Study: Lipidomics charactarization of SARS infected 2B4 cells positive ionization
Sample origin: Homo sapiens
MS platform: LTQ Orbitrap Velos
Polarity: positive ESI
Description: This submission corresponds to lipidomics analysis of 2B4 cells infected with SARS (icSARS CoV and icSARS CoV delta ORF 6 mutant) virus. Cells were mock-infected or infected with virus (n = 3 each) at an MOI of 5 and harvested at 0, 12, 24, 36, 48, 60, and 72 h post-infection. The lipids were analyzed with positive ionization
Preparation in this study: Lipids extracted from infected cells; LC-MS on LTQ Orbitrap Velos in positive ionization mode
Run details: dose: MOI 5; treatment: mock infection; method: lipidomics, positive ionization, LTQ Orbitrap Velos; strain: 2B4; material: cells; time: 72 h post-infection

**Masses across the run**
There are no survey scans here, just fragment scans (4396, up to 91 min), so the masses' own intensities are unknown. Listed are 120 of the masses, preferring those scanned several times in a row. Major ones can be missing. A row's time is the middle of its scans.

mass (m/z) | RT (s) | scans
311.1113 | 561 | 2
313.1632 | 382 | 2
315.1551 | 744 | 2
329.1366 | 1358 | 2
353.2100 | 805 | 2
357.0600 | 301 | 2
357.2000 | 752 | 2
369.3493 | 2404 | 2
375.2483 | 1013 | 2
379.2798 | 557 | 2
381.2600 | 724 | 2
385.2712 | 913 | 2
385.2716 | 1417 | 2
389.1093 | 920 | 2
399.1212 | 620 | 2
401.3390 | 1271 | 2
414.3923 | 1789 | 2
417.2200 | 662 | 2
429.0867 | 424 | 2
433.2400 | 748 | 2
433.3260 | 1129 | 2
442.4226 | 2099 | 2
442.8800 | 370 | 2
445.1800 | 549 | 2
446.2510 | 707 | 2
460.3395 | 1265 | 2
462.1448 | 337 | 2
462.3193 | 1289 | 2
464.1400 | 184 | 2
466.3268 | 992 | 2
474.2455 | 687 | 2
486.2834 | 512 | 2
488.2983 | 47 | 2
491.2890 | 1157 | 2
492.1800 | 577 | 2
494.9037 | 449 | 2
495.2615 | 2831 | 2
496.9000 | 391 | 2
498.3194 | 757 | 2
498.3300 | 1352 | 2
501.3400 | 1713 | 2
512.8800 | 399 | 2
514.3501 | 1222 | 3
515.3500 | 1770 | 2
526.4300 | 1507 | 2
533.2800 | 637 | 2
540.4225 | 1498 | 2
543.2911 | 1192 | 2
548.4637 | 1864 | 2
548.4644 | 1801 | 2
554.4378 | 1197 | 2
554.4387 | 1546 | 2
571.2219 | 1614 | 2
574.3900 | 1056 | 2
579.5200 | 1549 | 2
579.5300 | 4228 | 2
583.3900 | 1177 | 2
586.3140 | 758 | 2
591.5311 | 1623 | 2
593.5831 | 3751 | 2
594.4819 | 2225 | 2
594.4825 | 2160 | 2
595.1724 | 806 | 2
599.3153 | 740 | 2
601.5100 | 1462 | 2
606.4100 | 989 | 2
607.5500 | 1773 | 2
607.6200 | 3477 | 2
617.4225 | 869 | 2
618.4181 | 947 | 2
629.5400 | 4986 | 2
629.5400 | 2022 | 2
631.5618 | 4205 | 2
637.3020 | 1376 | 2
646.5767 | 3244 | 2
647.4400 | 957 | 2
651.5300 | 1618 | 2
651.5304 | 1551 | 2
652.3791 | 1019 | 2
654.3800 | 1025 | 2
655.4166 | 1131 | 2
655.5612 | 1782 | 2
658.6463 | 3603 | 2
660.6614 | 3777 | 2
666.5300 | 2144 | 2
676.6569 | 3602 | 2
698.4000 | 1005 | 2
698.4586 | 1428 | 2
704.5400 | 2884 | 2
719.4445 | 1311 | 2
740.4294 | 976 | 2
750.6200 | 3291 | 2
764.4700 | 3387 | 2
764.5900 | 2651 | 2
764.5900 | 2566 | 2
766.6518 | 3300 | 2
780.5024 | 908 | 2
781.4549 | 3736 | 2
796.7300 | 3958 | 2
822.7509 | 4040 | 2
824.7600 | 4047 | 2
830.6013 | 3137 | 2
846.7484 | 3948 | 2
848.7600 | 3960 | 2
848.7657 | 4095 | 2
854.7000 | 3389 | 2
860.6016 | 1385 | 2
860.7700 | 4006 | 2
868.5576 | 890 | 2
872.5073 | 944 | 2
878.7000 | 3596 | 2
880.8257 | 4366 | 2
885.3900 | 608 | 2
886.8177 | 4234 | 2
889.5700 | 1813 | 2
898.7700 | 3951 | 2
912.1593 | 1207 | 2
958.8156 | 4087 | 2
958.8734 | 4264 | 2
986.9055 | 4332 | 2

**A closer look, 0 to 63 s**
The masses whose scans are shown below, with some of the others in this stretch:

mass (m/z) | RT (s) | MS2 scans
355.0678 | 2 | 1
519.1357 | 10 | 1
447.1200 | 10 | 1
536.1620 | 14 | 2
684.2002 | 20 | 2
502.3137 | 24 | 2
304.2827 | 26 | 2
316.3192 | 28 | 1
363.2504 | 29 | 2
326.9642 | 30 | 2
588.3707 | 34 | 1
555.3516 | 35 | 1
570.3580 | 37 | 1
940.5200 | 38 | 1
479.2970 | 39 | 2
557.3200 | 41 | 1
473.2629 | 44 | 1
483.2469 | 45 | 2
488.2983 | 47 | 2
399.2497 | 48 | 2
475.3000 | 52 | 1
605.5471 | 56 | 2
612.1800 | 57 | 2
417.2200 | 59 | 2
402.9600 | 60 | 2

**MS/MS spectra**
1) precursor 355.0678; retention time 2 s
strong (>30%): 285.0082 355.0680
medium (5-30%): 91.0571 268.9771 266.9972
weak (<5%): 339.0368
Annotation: Likely siloxane background ion. Confidence 0.95.

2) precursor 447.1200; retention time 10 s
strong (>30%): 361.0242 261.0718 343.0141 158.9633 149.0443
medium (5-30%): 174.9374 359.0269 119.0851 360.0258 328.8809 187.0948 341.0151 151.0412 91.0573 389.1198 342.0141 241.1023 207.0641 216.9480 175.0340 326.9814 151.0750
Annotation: Small ions: 151.0750 C9H11O2+, 119.0851 C9H11+. No formula scored well. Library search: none.

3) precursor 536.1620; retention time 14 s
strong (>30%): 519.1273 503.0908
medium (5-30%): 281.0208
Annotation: Likely siloxane background ion. This scan alone may not settle the call. Confidence 0.93.

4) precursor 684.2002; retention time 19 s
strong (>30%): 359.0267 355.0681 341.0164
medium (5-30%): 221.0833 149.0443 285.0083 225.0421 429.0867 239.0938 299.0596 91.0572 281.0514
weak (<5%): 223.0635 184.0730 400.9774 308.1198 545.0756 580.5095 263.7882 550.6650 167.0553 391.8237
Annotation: Likely siloxane background ion. Confidence 0.95.

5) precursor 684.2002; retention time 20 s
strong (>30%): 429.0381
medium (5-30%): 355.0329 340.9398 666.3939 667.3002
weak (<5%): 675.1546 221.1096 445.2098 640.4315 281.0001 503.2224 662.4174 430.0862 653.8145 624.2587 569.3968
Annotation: Likely siloxane background ion. This scan alone may not settle the call. Confidence 0.93.

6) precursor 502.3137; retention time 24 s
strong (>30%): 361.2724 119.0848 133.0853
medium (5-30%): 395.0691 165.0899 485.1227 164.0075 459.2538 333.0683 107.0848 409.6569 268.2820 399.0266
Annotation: Best ion formula, uncertain: C29H44NO6+. Confidence 0.76.
Assigned peaks: m/z 361.2724 C23H37O3+; m/z 165.0899 C10H13O2+; m/z 119.0848 C9H11+; m/z 107.0848 C8H11+

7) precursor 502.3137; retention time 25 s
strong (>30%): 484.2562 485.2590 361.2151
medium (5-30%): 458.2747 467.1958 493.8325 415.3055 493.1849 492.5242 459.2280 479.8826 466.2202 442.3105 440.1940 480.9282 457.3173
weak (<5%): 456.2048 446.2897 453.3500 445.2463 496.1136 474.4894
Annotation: Best ion formula, uncertain: C29H44NO6+. This scan alone may not settle the call. Some main peaks are unassigned, so the spectrum may be mixed.

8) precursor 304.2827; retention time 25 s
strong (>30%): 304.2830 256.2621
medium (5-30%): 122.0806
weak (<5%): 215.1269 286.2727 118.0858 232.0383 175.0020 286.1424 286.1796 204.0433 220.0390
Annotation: [M+H]+ of C17H37NO3; a weak lead is N,N-bis(2-hydroxyethyl)tridecan-1-amine oxide, CCCCCCCCCCCCC[N+]([O-])(CCO)CCO or something close to it. Confidence 0.66. Likely class: Organonitrogen compounds.
Assigned peaks: m/z 304.2830 C17H38NO3+ (precursor); m/z 286.2727 C17H36NO2+; m/z 256.2621 C16H34NO+; m/z 122.0806 C4H12NO3+; m/z 118.0858 C5H12NO2+

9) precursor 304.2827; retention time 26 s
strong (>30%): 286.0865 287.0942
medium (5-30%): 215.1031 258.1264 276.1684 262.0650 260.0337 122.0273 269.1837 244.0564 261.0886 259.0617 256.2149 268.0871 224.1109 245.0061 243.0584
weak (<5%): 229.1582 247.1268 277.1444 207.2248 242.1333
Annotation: The ion is C17H38NO3+. This scan alone may not settle the call. Some main peaks are unassigned, so the spectrum may be mixed.

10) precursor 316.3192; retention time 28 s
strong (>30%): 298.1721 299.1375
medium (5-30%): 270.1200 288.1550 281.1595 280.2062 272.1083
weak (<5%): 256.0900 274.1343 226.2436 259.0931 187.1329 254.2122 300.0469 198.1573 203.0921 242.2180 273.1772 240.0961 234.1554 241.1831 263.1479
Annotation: Best ion formula, uncertain: C19H42NO2+. Some main peaks are unassigned, so the spectrum may be mixed.

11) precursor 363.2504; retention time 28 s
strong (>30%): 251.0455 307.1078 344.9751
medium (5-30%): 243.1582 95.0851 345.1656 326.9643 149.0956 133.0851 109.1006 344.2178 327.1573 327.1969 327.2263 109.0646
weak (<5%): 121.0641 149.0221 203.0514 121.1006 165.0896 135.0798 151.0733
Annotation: Best ion formula, uncertain: C22H35O4+. This scan alone may not settle the call.

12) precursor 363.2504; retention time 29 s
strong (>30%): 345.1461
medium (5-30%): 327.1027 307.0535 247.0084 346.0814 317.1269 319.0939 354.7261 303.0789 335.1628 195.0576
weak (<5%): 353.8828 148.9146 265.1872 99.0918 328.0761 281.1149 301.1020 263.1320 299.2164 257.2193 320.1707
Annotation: Best ion formula, uncertain: C22H35O4+. This scan alone may not settle the call. Some main peaks are unassigned, so the spectrum may be mixed.

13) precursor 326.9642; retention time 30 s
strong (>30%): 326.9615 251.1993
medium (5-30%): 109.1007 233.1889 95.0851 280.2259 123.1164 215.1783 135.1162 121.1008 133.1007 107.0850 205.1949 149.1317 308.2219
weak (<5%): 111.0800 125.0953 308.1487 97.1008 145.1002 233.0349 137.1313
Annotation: Small ions: 125.0953 C8H13O+, 123.1164 C9H15+, 121.1008 C9H13+, 111.0800 C7H11O+, 109.1007 C8H13+, 107.0850 C8H11+, 97.1008 C7H13+, 95.0851 C7H11+. No formula scored well. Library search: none.

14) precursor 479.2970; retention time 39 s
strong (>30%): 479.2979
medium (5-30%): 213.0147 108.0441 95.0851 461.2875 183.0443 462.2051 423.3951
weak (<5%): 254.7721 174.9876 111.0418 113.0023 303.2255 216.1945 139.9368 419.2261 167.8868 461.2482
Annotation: Precursor loses H2O to 461.2875. Small ions: 108.0441 C6H6NO+, 95.0851 C7H11+. No formula scored well. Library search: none.

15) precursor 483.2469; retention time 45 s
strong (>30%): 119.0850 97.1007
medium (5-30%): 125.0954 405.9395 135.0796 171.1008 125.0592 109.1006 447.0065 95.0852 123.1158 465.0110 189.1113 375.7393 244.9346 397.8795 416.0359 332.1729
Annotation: Small ions: 171.1008 C9H15O3+, 135.0796 C9H11O+, 125.0954 C8H13O+, 125.0592 C7H9O2+, 123.1158 C9H15+, 119.0850 C9H11+, 109.1006 C8H13+, 97.1007 C7H13+, 95.0852 C7H11+. Formula candidates: C27H35N2O6+ 0.25; C25H40O7P+ 0.09. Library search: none.

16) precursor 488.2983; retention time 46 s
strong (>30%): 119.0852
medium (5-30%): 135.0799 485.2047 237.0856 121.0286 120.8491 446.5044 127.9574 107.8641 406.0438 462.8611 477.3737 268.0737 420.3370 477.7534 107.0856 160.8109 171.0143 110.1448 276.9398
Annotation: Best ion formula, uncertain: C28H42NO6+. Confidence 0.71.
Assigned peaks: m/z 135.0799 C9H11O+; m/z 121.0286 C7H5O2+; m/z 119.0852 C9H11+; m/z 107.0856 C8H11+

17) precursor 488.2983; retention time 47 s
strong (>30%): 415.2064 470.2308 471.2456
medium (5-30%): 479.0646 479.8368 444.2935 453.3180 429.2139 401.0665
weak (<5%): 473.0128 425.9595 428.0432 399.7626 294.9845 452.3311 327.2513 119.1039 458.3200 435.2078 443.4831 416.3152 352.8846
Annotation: Best ion formula, uncertain: C28H42NO6+. This scan alone may not settle the call. Some main peaks are unassigned, so the spectrum may be mixed.

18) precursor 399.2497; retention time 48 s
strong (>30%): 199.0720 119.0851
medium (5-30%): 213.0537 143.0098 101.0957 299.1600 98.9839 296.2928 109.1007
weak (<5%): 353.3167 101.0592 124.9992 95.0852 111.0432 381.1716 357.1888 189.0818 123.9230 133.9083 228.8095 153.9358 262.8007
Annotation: [M+H]+ of C18H39O7P; best candidate, uncertain: Tri(butoxyethyl)phosphate, CCCCOCCOP(=O)(OCCOCCCC)OCCOCCCC. Confidence 0.62. Likely class: Organic phosphoric acids and derivatives.
Candidates for C18H39O7P [M+H]+, with the chance of each: Tri(butoxyethyl)phosphate, CCCCOCCOP(=O)(OCCOCCCC)OCCOCCCC (62%); tris[1-(2-methylpropoxy)ethyl] phosphate, CC(C)COC(C)OP(=O)(OC(C)OCC(C)C)OC(C)OCC(C)C (5%); tris[2-(2-methylpropoxy)ethyl] phosphate, CC(C)COCCOP(=O)(OCCOCC(C)C)OCCOCC(C)C (3%); other (30%)
Assigned peaks: m/z 299.1600 C12H28O6P+; m/z 199.0720 C6H16O5P+; m/z 143.0098 C2H8O5P+; m/z 124.9992 C2H6O4P+; m/z 119.0851 C9H11+; m/z 109.1007 C8H13+; m/z 101.0957 C6H13O+; m/z 101.0592 C5H9O2+; m/z 98.9839 H4O4P+

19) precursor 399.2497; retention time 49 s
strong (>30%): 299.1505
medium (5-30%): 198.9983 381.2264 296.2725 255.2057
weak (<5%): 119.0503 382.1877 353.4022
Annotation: The ion is C18H40O7P+. This scan alone may not settle the call. Some main peaks are unassigned, so the spectrum may be mixed.

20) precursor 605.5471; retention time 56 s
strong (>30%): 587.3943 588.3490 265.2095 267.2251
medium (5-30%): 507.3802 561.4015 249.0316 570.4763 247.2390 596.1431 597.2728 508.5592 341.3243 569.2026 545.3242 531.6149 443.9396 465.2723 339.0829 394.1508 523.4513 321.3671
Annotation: Best ion formula, uncertain: C39H73O4+. Some main peaks are unassigned, so the spectrum may be mixed.

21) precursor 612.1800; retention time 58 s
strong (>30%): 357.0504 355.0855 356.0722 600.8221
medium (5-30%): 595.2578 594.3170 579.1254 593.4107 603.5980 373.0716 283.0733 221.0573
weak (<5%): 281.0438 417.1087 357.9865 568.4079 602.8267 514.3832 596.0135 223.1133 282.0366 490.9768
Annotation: Likely siloxane background ion. This scan alone may not settle the call. Confidence 0.87.

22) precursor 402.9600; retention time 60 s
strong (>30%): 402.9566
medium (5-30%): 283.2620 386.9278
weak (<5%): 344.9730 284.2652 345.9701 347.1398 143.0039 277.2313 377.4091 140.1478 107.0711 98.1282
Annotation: Likely inorganic or metal-containing ion. This scan alone may not settle the call. Confidence 0.78.

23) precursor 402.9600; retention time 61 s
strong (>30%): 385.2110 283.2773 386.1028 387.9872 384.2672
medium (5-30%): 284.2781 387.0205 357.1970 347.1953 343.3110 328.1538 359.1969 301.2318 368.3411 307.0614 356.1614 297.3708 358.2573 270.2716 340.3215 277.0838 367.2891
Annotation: Likely inorganic or metal-containing ion. This scan alone may not settle the call. Confidence 0.53.

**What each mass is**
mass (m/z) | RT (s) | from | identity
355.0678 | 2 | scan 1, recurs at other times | probably a siloxane background ion (perhaps background, or a peak's tail)
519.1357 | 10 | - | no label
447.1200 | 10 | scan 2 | no label
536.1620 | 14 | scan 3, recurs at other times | probably a siloxane background ion (perhaps background, or a peak's tail)
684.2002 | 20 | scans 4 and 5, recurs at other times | probably a siloxane background ion (perhaps background, or a peak's tail)
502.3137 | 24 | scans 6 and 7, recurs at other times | tentatively C29H44NO6+ (perhaps background, or a peak's tail)
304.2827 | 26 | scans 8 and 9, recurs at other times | tentatively N,N-bis(2-hydroxyethyl)tridecan-1-amine oxide or an isomer, C17H37NO3 [M+H]+, usually a lab contaminant (perhaps background, or a peak's tail)
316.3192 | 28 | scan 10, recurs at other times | tentatively C19H42NO2+ (the spectrum may be mixed) (perhaps background, or a peak's tail)
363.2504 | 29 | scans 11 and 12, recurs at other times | tentatively C22H35O4+ (perhaps background, or a peak's tail)
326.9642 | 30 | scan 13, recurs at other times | no label (perhaps background, or a peak's tail)
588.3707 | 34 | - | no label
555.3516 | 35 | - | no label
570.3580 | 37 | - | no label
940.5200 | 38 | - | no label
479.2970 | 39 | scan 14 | no label
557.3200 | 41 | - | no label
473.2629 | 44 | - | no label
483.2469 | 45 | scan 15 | no label
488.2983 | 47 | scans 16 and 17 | tentatively C28H42NO6+
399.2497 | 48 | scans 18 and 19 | tentatively Tri(butoxyethyl)phosphate, C18H39O7P [M+H]+, usually a lab contaminant
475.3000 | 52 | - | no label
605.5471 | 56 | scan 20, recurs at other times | tentatively C39H73O4+ (the spectrum may be mixed) (perhaps background, or a peak's tail)
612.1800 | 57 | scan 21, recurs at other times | probably a siloxane background ion (perhaps background, or a peak's tail)
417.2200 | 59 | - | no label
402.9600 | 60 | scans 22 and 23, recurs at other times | probably an inorganic or metal-containing ion (perhaps background, or a peak's tail)